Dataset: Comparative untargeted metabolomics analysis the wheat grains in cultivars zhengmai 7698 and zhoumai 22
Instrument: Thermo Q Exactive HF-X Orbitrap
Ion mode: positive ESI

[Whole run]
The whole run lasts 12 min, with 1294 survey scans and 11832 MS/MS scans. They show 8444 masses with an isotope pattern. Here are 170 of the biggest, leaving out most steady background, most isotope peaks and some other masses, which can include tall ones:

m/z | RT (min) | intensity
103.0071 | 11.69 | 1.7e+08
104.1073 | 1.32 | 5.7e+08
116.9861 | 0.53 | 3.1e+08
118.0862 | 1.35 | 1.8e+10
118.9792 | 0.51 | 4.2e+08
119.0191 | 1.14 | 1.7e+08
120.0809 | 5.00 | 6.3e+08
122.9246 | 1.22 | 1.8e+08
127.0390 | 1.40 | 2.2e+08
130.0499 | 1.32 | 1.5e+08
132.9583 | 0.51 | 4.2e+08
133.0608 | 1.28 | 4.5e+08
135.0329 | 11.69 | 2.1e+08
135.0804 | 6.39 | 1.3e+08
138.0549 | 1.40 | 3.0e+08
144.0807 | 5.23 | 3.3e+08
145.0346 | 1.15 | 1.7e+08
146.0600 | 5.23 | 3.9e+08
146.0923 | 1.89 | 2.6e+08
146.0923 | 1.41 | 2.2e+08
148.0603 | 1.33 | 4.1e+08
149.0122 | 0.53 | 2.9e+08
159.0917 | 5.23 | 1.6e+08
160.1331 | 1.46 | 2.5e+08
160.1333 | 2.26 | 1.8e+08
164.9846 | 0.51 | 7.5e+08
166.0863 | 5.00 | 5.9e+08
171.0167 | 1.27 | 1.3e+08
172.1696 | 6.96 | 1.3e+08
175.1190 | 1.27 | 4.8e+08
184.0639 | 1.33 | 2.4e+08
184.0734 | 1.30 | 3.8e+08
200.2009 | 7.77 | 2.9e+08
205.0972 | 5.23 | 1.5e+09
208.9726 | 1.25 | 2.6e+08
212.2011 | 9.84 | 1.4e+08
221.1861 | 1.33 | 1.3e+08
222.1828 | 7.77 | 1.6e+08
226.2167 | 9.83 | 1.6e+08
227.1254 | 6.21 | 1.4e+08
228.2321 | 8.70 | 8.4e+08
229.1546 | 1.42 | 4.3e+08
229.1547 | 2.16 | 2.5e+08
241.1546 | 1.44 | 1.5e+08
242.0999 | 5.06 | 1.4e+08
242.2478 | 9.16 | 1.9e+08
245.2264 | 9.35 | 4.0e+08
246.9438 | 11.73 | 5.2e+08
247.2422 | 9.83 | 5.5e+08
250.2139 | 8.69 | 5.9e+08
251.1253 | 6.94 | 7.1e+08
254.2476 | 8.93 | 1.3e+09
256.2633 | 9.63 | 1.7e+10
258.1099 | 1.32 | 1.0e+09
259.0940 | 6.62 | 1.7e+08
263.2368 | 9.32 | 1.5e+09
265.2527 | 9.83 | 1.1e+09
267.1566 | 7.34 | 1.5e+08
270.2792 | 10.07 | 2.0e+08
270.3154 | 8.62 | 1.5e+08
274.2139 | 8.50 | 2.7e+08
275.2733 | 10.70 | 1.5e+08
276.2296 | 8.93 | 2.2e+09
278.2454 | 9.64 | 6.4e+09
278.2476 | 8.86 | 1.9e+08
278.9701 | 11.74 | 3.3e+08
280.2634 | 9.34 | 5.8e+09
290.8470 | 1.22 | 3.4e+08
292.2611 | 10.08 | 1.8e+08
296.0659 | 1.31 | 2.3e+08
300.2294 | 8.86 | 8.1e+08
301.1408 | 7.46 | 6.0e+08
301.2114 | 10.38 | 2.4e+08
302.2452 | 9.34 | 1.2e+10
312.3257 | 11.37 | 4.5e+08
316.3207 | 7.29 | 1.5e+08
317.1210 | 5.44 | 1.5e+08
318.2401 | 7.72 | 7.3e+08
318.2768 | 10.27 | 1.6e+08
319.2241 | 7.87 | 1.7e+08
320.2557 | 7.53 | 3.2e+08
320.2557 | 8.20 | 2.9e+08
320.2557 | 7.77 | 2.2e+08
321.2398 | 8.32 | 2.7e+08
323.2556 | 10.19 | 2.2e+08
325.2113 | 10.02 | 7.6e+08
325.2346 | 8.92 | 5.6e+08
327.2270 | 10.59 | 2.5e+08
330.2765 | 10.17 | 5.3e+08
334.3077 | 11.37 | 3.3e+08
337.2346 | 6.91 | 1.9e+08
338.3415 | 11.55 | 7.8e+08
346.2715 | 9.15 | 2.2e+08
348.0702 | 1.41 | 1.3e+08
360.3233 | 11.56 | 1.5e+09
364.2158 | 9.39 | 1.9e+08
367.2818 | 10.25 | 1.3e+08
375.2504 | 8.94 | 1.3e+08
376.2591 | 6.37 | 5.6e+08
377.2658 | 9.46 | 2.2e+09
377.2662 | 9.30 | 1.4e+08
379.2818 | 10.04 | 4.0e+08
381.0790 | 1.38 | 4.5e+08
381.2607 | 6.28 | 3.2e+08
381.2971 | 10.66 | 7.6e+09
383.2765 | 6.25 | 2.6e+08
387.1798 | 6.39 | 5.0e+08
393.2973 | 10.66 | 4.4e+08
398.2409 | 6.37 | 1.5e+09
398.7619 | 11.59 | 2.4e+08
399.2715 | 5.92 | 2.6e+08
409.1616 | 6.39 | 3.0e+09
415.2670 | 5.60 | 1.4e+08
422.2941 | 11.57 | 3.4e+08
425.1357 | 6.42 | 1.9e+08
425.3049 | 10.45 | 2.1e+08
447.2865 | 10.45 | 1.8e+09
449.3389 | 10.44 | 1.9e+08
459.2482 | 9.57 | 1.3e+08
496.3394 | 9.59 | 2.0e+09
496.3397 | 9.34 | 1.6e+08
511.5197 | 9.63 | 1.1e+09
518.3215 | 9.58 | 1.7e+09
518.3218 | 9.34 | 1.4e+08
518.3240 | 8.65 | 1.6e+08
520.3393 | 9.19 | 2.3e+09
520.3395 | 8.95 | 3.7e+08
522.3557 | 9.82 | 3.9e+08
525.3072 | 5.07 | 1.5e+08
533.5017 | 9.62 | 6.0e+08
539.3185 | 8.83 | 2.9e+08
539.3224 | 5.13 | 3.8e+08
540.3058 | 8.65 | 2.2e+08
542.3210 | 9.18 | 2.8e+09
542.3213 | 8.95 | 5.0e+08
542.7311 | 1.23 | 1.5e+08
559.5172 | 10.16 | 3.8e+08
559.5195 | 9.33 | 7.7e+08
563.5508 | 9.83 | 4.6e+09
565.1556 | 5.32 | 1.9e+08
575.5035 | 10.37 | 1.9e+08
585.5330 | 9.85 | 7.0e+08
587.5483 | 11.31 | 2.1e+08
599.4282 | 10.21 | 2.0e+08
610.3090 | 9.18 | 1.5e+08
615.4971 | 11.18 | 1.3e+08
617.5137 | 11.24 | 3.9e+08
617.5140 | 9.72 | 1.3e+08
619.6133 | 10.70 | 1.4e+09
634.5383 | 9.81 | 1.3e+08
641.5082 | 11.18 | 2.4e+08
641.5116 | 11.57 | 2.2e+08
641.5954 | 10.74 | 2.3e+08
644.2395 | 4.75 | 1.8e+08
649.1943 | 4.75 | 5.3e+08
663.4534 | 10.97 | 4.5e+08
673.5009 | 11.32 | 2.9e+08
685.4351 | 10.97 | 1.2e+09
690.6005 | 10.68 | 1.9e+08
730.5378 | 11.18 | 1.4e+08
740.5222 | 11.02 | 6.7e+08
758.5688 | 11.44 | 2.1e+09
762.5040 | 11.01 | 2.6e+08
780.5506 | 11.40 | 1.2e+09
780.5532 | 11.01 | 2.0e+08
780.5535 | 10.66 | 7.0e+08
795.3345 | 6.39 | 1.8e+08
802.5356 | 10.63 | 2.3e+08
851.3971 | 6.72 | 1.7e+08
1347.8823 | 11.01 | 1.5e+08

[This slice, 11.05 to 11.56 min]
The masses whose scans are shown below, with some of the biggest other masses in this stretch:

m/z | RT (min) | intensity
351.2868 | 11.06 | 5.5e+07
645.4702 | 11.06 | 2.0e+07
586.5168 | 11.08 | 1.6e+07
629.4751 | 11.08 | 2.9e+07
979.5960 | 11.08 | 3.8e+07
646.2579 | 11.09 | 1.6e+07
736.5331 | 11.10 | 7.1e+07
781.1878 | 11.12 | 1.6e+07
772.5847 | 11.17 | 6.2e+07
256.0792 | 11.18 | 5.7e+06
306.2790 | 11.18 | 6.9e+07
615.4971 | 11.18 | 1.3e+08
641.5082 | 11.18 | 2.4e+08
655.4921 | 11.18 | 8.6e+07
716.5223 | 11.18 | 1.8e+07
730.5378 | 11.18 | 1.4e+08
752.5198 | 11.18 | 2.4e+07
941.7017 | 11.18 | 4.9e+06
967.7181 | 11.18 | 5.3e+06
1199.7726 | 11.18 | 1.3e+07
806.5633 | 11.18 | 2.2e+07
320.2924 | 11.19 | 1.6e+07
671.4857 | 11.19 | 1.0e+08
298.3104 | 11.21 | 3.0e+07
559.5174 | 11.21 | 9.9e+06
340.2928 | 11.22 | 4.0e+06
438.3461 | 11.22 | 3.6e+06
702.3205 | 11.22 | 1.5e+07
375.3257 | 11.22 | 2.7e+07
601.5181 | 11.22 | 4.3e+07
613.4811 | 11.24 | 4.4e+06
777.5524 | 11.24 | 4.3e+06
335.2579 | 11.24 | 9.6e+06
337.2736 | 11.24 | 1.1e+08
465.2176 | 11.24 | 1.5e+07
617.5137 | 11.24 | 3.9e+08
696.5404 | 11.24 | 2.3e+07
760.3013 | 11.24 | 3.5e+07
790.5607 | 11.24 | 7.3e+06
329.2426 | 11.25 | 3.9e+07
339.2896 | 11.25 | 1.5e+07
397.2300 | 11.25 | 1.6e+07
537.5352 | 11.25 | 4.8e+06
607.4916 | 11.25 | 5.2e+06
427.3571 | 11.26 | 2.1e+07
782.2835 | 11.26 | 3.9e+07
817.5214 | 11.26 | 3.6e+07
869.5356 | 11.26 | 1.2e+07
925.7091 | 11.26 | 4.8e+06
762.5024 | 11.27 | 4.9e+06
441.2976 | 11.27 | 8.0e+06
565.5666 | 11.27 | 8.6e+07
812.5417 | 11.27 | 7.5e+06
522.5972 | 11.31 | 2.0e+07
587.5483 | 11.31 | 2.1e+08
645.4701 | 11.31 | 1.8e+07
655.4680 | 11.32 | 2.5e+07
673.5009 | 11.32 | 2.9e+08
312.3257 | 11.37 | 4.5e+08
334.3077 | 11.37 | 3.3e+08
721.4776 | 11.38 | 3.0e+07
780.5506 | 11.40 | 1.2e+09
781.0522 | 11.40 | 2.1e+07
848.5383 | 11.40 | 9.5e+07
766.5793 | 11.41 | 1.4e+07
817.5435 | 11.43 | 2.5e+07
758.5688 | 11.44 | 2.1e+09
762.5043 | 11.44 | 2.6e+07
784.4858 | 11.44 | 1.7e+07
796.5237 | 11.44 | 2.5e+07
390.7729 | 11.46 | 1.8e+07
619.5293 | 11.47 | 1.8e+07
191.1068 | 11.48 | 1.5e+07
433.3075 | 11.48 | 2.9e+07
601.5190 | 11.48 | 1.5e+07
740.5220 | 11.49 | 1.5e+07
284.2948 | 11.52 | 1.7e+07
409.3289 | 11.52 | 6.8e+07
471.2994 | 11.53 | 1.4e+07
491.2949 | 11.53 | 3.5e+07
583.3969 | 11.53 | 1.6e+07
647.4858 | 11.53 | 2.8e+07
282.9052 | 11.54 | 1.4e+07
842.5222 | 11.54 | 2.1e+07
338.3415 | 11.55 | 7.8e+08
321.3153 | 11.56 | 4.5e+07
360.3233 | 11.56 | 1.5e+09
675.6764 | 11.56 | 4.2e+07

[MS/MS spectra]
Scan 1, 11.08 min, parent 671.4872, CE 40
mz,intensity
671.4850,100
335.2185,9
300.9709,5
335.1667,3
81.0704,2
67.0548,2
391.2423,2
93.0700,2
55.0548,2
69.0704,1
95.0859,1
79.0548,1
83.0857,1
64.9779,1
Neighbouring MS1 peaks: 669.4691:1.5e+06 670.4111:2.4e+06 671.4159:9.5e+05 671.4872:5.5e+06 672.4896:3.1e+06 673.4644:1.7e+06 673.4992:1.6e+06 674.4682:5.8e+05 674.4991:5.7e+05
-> Best ion formula, uncertain: C39H68NaO7+. This scan alone may not settle the call.

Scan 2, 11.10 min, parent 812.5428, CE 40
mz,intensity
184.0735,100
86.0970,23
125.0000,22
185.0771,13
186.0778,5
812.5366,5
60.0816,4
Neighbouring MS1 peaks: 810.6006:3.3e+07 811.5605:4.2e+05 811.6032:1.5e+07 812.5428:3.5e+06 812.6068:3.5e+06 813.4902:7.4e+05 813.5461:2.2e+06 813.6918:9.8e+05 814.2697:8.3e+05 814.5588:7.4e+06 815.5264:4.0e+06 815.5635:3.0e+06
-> The ion is C44H79NO10P+. Estimated probability 0.97.
Peak formulas, by exact mass: 60.0816 C3H10N+ | 86.0970 C5H12N+ | 125.0000 C2H6O4P+ | 184.0735 C5H15NO4P+ | 812.5366 C44H79NO10P+ (precursor)

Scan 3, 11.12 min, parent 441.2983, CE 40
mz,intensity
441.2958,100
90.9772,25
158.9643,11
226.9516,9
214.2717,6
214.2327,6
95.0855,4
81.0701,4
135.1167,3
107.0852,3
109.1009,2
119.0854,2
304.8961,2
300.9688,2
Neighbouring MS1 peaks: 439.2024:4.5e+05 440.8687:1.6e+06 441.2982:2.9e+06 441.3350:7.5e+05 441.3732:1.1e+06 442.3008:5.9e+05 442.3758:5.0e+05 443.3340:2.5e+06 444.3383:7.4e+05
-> By mass alone: 135.1167 C10H15+, 119.0854 C9H11+, 109.1009 C8H13+, 107.0852 C8H11+, 95.0855 C7H11+, 81.0701 C6H9+. Formula: undetermined. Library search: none. The spectrum may be mixed.

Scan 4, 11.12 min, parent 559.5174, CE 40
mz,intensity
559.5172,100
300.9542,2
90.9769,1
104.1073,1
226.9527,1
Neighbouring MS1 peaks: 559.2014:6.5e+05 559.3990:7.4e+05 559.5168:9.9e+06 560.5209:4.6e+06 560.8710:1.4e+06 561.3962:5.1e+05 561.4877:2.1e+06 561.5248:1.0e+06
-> Likely inorganic or metal-containing ion. Estimated probability 0.80.

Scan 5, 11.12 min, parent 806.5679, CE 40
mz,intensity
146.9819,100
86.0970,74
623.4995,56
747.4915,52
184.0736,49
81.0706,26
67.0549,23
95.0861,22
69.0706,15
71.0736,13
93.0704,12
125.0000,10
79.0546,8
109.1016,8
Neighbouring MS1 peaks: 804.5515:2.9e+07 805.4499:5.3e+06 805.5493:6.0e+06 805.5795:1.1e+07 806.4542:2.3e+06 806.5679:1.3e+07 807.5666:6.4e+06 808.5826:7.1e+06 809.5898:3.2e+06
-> Ion C44H82NNaO8P+, likely [M+Na]+ of C44H82NO8P; structure open. Estimated probability 0.82.
Peak formulas, by exact mass: 67.0549 C5H7+ | 69.0706 C5H9+ | 79.0546 C6H7+ | 81.0706 C6H9+ | 86.0970 C5H12N+ | 93.0704 C7H9+ | 95.0861 C7H11+ | 109.1016 C8H13+ | 146.9819 C2H5NaO4P+

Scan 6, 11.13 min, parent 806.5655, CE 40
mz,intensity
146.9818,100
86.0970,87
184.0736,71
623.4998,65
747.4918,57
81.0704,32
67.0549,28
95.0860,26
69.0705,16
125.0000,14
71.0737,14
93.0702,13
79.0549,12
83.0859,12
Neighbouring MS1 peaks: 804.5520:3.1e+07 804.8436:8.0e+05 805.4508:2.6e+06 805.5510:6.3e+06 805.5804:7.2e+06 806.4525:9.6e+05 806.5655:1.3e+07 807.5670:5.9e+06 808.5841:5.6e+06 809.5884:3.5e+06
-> Ion C44H82NNaO8P+, likely [M+Na]+ of C44H82NO8P; structure open. Estimated probability 0.82.
Peak formulas, by exact mass: 67.0549 C5H7+ | 69.0705 C5H9+ | 79.0549 C6H7+ | 81.0704 C6H9+ | 83.0859 C6H11+ | 86.0970 C5H12N+ | 93.0702 C7H9+ | 95.0860 C7H11+ | 146.9818 C2H5NaO4P+

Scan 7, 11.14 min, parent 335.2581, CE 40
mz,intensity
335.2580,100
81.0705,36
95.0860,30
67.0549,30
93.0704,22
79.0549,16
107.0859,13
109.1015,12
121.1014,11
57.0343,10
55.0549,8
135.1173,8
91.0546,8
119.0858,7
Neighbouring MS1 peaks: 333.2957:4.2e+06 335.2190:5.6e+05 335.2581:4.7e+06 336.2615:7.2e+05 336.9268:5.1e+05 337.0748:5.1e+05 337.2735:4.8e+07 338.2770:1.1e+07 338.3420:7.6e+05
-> The ion is C21H35O3+. May be an in-source fragment. Estimated probability 1.00.
Peak formulas, by exact mass: 55.0549 C4H7+ | 57.0343 C3H5O+ | 67.0549 C5H7+ | 79.0549 C6H7+ | 81.0705 C6H9+ | 91.0546 C7H7+ | 93.0704 C7H9+ | 95.0860 C7H11+ | 107.0859 C8H11+ | 109.1015 C8H13+ | 119.0858 C9H11+ | 121.1014 C9H13+ | 135.1173 C10H15+ | 335.2580 C21H35O3+ (precursor)

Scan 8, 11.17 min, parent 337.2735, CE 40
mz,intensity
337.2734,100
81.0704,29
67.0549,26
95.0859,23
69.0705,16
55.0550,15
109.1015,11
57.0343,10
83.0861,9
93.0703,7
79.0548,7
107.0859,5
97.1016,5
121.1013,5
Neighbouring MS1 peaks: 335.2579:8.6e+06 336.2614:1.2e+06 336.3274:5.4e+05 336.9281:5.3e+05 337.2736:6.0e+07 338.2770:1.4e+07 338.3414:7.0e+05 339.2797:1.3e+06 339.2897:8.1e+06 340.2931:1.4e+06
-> The ion is C21H37O3+. May be an in-source fragment. Estimated probability 1.00.
Peak formulas, by exact mass: 55.0550 C4H7+ | 57.0343 C3H5O+ | 67.0549 C5H7+ | 69.0705 C5H9+ | 79.0548 C6H7+ | 81.0704 C6H9+ | 83.0861 C6H11+ | 93.0703 C7H9+ | 95.0859 C7H11+ | 97.1016 C7H13+ | 107.0859 C8H11+ | 109.1015 C8H13+ | 121.1013 C9H13+ | 337.2734 C21H37O3+ (precursor)

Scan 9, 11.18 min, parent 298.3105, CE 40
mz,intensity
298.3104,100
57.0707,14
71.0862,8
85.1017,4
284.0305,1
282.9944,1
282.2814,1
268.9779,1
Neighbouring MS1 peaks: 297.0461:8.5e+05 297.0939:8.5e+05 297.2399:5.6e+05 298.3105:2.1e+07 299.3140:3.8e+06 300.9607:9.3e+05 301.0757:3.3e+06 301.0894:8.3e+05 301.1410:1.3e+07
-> The ion is C19H40NO+. Estimated probability 1.00.
Peak formulas, by exact mass: 57.0707 C4H9+ | 71.0862 C5H11+ | 85.1017 C6H13+ | 298.3104 C19H40NO+ (precursor)

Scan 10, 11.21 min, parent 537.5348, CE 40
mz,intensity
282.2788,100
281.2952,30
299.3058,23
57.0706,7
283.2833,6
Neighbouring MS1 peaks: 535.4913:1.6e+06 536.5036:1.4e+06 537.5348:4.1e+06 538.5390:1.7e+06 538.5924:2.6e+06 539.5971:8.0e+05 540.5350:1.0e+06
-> Ion C34H69N2O2+, likely [M+H]+ of C34H68N2O2; structure open. Estimated probability 0.96. Likely class: Fatty Acyls.
Chance of each structure for C34H68N2O2 [M+H]+: N-[2-(hexadecanoylamino)ethyl]hexadecanamide, CCCCCCCCCCCCCCCC(=O)NCCNC(=O)CCCCCCCCCCCCCCC (0.60) | 2-hexyl-N-[2-(2-hexyldecanoylamino)ethyl]decanamide, CCCCCCCCC(CCCCCC)C(=O)NCCNC(=O)C(CCCCCC)CCCCCCCC (0.04) | none of these (0.36)
Peak formulas, by exact mass: 57.0706 C4H9+ | 281.2952 C18H37N2+ | 282.2788 C18H36NO+ | 299.3058 C18H39N2O+

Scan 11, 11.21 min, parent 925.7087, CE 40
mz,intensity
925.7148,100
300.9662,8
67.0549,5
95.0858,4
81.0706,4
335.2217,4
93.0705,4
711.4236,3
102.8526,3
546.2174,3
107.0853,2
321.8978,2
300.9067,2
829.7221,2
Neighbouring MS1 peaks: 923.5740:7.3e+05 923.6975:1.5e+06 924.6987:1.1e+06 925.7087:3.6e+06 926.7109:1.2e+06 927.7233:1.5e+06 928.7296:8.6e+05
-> By mass alone: 107.0853 C8H11+, 95.0858 C7H11+, 93.0705 C7H9+, 81.0706 C6H9+, 67.0549 C5H7+. Formula: undetermined. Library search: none.

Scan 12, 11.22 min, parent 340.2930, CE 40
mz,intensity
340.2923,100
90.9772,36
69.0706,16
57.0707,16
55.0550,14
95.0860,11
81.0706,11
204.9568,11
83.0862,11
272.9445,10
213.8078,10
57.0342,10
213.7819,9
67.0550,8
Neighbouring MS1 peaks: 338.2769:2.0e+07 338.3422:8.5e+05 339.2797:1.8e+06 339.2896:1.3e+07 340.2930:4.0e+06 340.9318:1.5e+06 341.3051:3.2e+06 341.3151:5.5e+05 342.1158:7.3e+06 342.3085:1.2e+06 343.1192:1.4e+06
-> By mass alone: 95.0860 C7H11+, 83.0862 C6H11+, 81.0706 C6H9+, 69.0706 C5H9+, 67.0550 C5H7+, 57.0707 C4H9+, 57.0342 C3H5O+, 55.0550 C4H7+. Formula: undetermined. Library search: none.

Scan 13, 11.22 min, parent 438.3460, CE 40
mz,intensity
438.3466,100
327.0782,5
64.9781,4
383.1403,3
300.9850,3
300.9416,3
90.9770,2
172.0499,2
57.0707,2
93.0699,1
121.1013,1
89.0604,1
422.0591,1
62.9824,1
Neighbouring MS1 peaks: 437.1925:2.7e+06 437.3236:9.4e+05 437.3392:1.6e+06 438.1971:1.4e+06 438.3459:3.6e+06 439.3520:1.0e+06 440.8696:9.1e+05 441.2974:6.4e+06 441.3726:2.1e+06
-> By mass alone: 121.1013 C9H13+, 93.0699 C7H9+, 89.0604 C4H9O2+, 57.0707 C4H9+. Often a marker: 89.0604 (polyethylene glycol unit); isomers are possible. Formula: undetermined. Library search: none.

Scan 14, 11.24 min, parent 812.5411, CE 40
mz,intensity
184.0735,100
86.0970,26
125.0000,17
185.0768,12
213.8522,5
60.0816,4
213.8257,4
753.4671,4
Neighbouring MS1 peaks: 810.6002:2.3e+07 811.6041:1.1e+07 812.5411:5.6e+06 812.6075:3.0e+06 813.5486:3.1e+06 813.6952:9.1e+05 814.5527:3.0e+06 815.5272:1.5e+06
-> Ion C44H79NO10P+, likely [M+H]+ of C44H78NO10P; structure open. Estimated probability 0.72.
Peak formulas, by exact mass: 60.0816 C3H10N+ | 86.0970 C5H12N+ | 125.0000 C2H6O4P+ | 184.0735 C5H15NO4P+

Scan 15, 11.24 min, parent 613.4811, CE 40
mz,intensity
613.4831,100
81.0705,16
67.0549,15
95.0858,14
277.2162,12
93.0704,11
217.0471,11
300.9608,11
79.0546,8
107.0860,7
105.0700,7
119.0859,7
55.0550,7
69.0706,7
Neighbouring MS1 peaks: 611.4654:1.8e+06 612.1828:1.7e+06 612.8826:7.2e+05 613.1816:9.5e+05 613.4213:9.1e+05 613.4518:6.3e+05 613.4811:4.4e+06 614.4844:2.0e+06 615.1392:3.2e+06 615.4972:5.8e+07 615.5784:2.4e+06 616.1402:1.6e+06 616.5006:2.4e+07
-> Ion C39H65O5+, likely [M+H]+ of C39H64O5; structure open. This scan alone may not settle the call. Estimated probability 0.91.
Peak formulas, by exact mass: 55.0550 C4H7+ | 67.0549 C5H7+ | 69.0706 C5H9+ | 79.0546 C6H7+ | 81.0705 C6H9+ | 93.0704 C7H9+ | 95.0858 C7H11+ | 105.0700 C8H9+ | 107.0860 C8H11+ | 119.0859 C9H11+ | 277.2162 C18H29O2+ | 613.4831 C39H65O5+ (precursor)

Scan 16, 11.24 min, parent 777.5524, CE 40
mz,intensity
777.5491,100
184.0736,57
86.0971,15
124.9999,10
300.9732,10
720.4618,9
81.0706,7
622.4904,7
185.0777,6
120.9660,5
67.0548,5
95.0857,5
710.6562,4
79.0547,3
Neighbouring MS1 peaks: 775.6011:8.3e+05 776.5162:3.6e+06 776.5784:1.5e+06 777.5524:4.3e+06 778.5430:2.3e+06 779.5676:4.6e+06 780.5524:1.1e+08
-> By mass alone: 95.0857 C7H11+, 86.0971 C5H12N+, 81.0706 C6H9+, 67.0548 C5H7+. Formula: undetermined. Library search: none.

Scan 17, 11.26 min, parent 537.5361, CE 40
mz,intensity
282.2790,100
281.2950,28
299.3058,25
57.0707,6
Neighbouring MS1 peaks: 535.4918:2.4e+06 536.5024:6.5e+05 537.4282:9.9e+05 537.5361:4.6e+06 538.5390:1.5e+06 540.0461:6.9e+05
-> Ion C34H69N2O2+, likely [M+H]+ of C34H68N2O2; structure open. Estimated probability 0.96.
Chance of each structure for C34H68N2O2 [M+H]+: N-[2-(hexadecanoylamino)ethyl]hexadecanamide, CCCCCCCCCCCCCCCC(=O)NCCNC(=O)CCCCCCCCCCCCCCC (0.60) | 2-hexyl-N-[2-(2-hexyldecanoylamino)ethyl]decanamide, CCCCCCCCC(CCCCCC)C(=O)NCCNC(=O)C(CCCCCC)CCCCCCCC (0.04) | none of these (0.36)
Peak formulas, by exact mass: 57.0707 C4H9+ | 281.2950 C18H37N2+ | 282.2790 C18H36NO+ | 299.3058 C18H39N2O+

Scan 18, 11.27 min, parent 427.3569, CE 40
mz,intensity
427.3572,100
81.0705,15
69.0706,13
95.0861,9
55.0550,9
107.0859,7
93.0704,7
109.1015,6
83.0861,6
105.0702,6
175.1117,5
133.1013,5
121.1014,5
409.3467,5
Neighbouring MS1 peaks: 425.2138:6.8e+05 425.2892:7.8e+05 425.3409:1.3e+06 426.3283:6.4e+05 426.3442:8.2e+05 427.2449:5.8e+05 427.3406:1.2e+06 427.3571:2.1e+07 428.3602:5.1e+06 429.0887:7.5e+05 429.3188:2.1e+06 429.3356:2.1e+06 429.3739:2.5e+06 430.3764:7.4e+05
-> The ion is C29H47O2+. Estimated probability 1.00.
Peak formulas, by exact mass: 55.0550 C4H7+ | 69.0706 C5H9+ | 81.0705 C6H9+ | 83.0861 C6H11+ | 93.0704 C7H9+ | 95.0861 C7H11+ | 105.0702 C8H9+ | 107.0859 C8H11+ | 109.1015 C8H13+ | 121.1014 C9H13+ | 133.1013 C10H13+ | 175.1117 C12H15O+ | 409.3467 C29H45O+ (loss of H2O) | 427.3572 C29H47O2+ (precursor)

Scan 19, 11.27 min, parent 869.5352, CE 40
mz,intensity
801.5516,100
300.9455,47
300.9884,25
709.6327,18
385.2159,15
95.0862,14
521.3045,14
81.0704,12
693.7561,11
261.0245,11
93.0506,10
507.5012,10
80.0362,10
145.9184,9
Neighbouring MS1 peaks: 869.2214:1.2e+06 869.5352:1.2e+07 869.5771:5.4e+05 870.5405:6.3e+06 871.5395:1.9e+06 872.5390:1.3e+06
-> By mass alone: 95.0862 C7H11+, 81.0704 C6H9+. Formula: undetermined. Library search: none.

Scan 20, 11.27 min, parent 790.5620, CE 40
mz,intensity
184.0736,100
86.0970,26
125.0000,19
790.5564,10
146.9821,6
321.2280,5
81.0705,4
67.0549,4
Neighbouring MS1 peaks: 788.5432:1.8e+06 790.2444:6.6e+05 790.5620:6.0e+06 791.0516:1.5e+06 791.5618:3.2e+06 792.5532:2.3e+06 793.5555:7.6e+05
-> A weak lead: PC 34:2;O2, C42H80NO10P, [M+H]+. Estimated probability 0.62.
Peak formulas, by exact mass: 67.0549 C5H7+ | 81.0705 C6H9+ | 86.0970 C5H12N+ | 125.0000 C2H6O4P+ | 184.0736 C5H15NO4P+ | 321.2280 C16H33O6+ | 790.5564 C42H81NO10P+ (precursor)

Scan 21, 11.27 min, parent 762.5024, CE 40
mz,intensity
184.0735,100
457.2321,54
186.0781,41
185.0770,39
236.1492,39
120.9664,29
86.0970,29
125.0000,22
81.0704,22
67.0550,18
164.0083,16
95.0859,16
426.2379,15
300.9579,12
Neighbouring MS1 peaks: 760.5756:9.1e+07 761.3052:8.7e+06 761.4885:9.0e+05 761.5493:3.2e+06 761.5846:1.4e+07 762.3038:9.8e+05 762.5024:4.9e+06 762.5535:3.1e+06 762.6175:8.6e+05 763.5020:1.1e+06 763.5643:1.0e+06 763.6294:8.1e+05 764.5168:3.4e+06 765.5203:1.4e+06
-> Best ion formula, uncertain: C41H74NNaO8P+. Estimated probability 0.57. The spectrum may be mixed.
Peak formulas, by exact mass: 67.0550 C5H7+ | 81.0704 C6H9+ | 86.0970 C5H12N+ | 95.0859 C7H11+ | 164.0083 C2H8NNaO4P+ | 236.1492 C10H22NO5+ | 426.2379 C20H38NNaO5P+ | 457.2321 C21H39NaO7P+

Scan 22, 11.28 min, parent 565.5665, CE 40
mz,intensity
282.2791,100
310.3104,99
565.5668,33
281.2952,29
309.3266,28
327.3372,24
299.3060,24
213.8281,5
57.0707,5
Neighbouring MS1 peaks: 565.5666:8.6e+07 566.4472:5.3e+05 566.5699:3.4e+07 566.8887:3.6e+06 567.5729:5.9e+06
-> Ion C36H73N2O2+, likely [M+H]+ of C36H72N2O2; structure open. Estimated probability 0.99.
Chance of each structure for C36H72N2O2 [M+H]+: N-[2-(hexadecanoylamino)ethyl]octadecanamide, CCCCCCCCCCCCCCCCCC(=O)NCCNC(=O)CCCCCCCCCCCCCCC (0.55) | none of these (0.45)
Peak formulas, by exact mass: 57.0707 C4H9+ | 281.2952 C18H37N2+ | 282.2791 C18H36NO+ | 299.3060 C18H39N2O+ | 309.3266 C20H41N2+ | 310.3104 C20H40NO+ | 327.3372 C20H43N2O+ | 565.5668 C36H73N2O2+ (precursor)

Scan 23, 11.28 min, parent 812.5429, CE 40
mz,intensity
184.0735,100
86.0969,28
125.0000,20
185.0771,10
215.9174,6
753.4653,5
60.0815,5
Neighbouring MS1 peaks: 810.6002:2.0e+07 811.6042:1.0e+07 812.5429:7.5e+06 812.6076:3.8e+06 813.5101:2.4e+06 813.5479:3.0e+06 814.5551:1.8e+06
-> Comes out with scan 20, and together they fit one molecule, C42H80NO10P, as [M+H]+ there and [M+Na]+ here. From this scan alone: Ion C44H79NO10P+, likely [M+H]+ of C44H78NO10P; structure open. Estimated probability 0.72.
Peak formulas, by exact mass: 60.0815 C3H10N+ | 86.0969 C5H12N+ | 125.0000 C2H6O4P+ | 184.0735 C5H15NO4P+

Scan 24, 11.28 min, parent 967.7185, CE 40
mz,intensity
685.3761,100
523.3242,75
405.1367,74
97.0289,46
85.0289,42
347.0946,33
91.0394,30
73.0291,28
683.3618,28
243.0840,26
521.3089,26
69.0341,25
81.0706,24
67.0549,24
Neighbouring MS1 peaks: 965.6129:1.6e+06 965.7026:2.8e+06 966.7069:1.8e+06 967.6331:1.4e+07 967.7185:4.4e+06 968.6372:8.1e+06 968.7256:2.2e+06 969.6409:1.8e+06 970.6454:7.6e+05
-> By mass alone: 97.0289 C5H5O2+, 91.0394 C3H7O3+, 85.0289 C4H5O2+, 81.0706 C6H9+, 73.0291 C3H5O2+, 69.0341 C4H5O+, 67.0549 C5H7+. Formula: undetermined. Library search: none. The spectrum may be mixed.

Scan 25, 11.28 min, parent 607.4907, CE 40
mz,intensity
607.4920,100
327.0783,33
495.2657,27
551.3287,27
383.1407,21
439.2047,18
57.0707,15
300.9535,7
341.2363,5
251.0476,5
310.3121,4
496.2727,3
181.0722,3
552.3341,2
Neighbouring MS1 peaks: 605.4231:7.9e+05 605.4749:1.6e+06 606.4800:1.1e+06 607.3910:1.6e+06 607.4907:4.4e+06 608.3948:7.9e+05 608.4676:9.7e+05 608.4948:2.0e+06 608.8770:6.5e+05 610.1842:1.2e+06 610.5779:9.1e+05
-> Best ion formula, uncertain: C37H67O6+. Another ion of the same compound would help confirm this.

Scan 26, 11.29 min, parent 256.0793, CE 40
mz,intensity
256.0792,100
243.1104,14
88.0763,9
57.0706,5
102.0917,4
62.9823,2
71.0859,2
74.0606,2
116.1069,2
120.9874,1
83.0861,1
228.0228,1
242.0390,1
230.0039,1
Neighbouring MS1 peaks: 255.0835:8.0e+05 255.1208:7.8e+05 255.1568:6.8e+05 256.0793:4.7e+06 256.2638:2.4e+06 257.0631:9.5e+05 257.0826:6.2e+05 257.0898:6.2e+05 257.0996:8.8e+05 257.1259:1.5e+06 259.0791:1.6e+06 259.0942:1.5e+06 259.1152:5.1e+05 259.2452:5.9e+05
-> By mass alone: 102.0917 C5H12NO+, 88.0763 C4H10NO+, 74.0606 C3H8NO+, 71.0859 C5H11+, 57.0706 C4H9+. Formula: undetermined. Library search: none.

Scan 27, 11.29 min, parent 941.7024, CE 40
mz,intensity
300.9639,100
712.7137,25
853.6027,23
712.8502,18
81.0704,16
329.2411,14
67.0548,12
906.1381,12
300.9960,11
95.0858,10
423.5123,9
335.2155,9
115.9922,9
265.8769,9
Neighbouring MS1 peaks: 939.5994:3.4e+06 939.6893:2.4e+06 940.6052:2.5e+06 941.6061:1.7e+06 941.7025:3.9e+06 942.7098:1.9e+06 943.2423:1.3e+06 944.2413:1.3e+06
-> By mass alone: 95.0858 C7H11+, 81.0704 C6H9+, 67.0548 C5H7+. Formula: undetermined. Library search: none.

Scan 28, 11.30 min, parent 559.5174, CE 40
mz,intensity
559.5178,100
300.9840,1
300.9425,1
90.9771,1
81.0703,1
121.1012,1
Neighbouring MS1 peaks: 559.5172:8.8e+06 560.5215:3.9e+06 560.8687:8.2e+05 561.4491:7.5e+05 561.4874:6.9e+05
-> The ion is C34H68N2NaO2+. Another ion of the same compound would help confirm this.

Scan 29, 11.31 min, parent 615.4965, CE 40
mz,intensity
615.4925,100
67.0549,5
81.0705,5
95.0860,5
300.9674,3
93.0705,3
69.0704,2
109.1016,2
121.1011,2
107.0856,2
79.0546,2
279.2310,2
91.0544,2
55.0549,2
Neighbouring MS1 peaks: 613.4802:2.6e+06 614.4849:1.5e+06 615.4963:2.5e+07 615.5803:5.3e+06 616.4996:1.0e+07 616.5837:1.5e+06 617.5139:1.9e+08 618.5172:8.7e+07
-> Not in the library, but it fragments like DG 36:6 offset by +2.0157 = +H2. 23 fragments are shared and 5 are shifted. That gives C39H66O5 ([M+H]+). Reads as two more hydrogens (a reduced form). The link is tentative.
Peak formulas, by exact mass: 55.0549 C4H7+ | 67.0549 C5H7+ | 69.0704 C5H9+ | 79.0546 C6H7+ | 81.0705 C6H9+ | 91.0544 C7H7+ | 93.0705 C7H9+ | 95.0860 C7H11+ | 107.0856 C8H11+ | 109.1016 C8H13+ | 121.1011 C9H13+

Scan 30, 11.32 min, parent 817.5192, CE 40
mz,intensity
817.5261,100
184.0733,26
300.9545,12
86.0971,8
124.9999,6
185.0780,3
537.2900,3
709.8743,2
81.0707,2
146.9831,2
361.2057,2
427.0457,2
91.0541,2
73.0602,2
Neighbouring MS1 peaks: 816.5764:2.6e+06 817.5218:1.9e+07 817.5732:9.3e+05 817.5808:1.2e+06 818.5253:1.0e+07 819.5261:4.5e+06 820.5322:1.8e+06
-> By mass alone: 91.0541 C7H7+, 86.0971 C5H12N+, 81.0707 C6H9+. Formula: undetermined. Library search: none.

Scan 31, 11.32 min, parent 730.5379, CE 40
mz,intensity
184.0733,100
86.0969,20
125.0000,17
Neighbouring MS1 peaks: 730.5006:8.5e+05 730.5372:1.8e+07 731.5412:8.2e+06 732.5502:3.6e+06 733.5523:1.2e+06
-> PC 32:2, C40H76NO8P, [M+H]+; phosphatidylcholine by its class-specific fragments. Sum composition; the individual chains are not resolved.
Peak formulas, by exact mass: 86.0969 C5H12N+ | 125.0000 C2H6O4P+ | 184.0733 C5H15NO4P+

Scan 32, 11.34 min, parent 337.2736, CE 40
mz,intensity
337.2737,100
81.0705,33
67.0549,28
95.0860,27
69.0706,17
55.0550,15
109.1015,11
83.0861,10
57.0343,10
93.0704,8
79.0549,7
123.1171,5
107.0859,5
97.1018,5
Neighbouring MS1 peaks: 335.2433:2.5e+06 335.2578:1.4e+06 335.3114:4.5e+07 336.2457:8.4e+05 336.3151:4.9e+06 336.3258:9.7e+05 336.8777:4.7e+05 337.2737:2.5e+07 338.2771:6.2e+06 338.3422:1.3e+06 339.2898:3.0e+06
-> The ion is C21H37O3+. May be an in-source fragment. Estimated probability 1.00.
Peak formulas, by exact mass: 55.0550 C4H7+ | 57.0343 C3H5O+ | 67.0549 C5H7+ | 69.0706 C5H9+ | 79.0549 C6H7+ | 81.0705 C6H9+ | 83.0861 C6H11+ | 93.0704 C7H9+ | 95.0860 C7H11+ | 97.1018 C7H13+ | 107.0859 C8H11+ | 109.1015 C8H13+ | 123.1171 C9H15+ | 337.2737 C21H37O3+ (precursor)

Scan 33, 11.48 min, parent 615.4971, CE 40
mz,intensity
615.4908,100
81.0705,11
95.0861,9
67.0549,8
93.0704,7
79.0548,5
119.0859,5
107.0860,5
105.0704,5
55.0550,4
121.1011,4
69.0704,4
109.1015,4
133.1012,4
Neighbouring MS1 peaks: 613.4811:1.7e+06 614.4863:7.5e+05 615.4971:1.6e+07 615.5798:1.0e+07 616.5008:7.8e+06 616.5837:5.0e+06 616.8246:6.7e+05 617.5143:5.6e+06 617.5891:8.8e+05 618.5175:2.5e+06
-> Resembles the [M+H]+ spectrum of DG 36:6 (m/z 613.4827); the precursor differs by +H2. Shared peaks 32, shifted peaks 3. Ion C39H67O5+, neutral C39H66O5. Likely change: two more hydrogens (a reduced form). The scaffold is a hypothesis.
Peak formulas, by exact mass: 55.0550 C4H7+ | 67.0549 C5H7+ | 69.0704 C5H9+ | 79.0548 C6H7+ | 81.0705 C6H9+ | 93.0704 C7H9+ | 95.0861 C7H11+ | 105.0704 C8H9+ | 107.0860 C8H11+ | 109.1015 C8H13+ | 119.0859 C9H11+ | 121.1011 C9H13+ | 133.1012 C10H13+

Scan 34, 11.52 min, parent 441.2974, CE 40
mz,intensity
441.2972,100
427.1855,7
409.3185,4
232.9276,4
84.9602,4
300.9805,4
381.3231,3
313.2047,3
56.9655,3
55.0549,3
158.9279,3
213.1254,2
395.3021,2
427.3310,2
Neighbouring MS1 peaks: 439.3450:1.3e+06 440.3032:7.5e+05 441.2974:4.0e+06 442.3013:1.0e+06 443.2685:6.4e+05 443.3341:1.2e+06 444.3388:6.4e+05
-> By mass alone: 55.0549 C4H7+. Formula: undetermined. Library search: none.

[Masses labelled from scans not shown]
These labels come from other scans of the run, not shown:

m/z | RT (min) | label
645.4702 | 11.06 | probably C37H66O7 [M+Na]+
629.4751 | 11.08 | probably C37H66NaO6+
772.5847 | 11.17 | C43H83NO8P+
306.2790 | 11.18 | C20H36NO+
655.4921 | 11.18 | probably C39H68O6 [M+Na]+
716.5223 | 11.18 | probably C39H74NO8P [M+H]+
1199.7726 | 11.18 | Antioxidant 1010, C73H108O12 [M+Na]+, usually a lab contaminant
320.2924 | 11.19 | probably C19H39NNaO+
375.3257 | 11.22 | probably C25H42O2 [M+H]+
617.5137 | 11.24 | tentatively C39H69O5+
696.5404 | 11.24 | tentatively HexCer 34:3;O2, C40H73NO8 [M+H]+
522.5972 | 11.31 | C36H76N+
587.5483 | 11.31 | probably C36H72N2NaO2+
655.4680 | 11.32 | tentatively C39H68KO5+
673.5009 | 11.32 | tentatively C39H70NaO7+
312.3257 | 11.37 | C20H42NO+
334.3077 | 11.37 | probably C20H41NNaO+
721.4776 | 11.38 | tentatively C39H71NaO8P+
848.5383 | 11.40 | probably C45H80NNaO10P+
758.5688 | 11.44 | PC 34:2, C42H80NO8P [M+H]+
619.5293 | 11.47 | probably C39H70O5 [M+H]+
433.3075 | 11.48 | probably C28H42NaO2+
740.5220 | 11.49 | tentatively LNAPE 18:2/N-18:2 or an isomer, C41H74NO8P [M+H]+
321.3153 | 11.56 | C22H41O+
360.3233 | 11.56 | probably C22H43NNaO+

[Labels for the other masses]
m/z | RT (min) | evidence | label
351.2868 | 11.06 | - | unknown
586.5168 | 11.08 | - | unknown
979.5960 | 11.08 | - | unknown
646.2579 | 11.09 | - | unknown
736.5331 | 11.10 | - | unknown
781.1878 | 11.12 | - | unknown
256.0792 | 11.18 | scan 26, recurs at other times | unknown (perhaps background, or a peak's tail)
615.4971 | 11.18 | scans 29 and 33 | probably C39H66O5 [M+H]+
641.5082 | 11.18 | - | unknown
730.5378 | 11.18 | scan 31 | PC 32:2, C40H76NO8P [M+H]+
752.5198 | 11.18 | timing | probably [M+Na]+ of the molecule that gives 730.5378 (PC 32:2)
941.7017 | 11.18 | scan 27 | unknown
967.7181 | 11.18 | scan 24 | unknown
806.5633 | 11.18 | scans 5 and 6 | probably C44H82NO8P [M+Na]+
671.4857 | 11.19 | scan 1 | tentatively C39H68NaO7+
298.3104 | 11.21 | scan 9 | C19H40NO+
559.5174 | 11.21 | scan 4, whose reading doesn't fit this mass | unknown
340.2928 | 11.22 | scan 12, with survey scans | probably an isotope peak of 339.2896
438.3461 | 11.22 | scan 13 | unknown
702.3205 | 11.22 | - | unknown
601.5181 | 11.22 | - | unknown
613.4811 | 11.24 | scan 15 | probably C39H64O5 [M+H]+
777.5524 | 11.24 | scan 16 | unknown
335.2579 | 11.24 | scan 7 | C21H35O3+
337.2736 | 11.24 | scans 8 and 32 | C21H37O3+
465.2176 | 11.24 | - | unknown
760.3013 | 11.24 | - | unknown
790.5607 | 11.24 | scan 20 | tentatively PC 34:2;O2, C42H80NO10P [M+H]+
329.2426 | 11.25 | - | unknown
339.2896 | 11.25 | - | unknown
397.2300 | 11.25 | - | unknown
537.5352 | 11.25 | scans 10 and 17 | probably C34H68N2O2 [M+H]+
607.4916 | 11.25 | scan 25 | tentatively C37H67O6+
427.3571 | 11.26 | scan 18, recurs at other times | C29H47O2+ (perhaps background, or a peak's tail)
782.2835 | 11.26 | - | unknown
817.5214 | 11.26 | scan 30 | unknown
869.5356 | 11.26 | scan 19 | unknown
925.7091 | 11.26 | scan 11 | unknown
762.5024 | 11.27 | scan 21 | tentatively C41H74NNaO8P+ (the spectrum may be mixed)
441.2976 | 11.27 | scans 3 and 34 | unknown
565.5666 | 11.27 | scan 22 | probably C36H72N2O2 [M+H]+
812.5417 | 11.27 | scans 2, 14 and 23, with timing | probably C44H78NO10P [M+H]+, though it may just be [M+Na]+ of the molecule that gives 790.5607 (tentatively PC 34:2;O2)
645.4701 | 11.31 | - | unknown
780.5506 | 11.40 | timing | probably [M+Na]+ of the molecule that gives 758.5688 (PC 34:2)
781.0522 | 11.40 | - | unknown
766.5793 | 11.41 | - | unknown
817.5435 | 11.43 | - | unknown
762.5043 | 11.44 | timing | probably [M+Na]+ of the molecule that gives 740.5220 (tentatively LNAPE 18:2/N-18:2 or an isomer)
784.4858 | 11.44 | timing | probably [M+2Na-H]+ of the molecule that gives 740.5220 (tentatively LNAPE 18:2/N-18:2 or an isomer)
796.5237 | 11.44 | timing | probably [M+K]+ of the molecule that gives 758.5688 (PC 34:2)
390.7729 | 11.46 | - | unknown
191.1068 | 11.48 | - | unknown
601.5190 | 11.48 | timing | probably [M+H-H2O]+ of the molecule that gives 619.5293 (C39H70O5)
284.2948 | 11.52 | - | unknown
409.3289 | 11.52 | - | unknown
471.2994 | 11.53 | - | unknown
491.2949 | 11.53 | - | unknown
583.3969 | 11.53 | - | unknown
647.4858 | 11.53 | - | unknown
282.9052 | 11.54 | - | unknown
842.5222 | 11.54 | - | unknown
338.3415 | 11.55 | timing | probably [M+H]+ of the molecule that gives 360.3233 (C22H43NO)
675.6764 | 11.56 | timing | probably [2M+H]+ of the molecule that gives 360.3233 (C22H43NO)

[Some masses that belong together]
- At 11.18 min, 2 masses probably come from one molecule, PC 32:2 (C40H76NO8P): 730.5378 [M+H]+ and 752.5198 [M+Na]+.
- At 11.44 min, 3 masses probably come from one molecule, PC 34:2 (C42H80NO8P): 758.5688 [M+H]+, 780.5506 [M+Na]+ and 796.5237 [M+K]+.
- At 11.47 min, 2 masses probably come from one molecule, C39H70O5: 619.5293 [M+H]+ and 601.5190 [M+H-H2O]+.
- At 11.49 min, 3 masses probably come from one molecule, tentatively LNAPE 18:2/N-18:2 or an isomer (C41H74NO8P): 740.5220 [M+H]+, 762.5043 [M+Na]+ and 784.4858 [M+2Na-H]+.
- At 11.56 min, 3 masses probably come from one molecule, C22H43NO: 360.3233 [M+Na]+, 338.3415 [M+H]+ and 675.6764 [2M+H]+.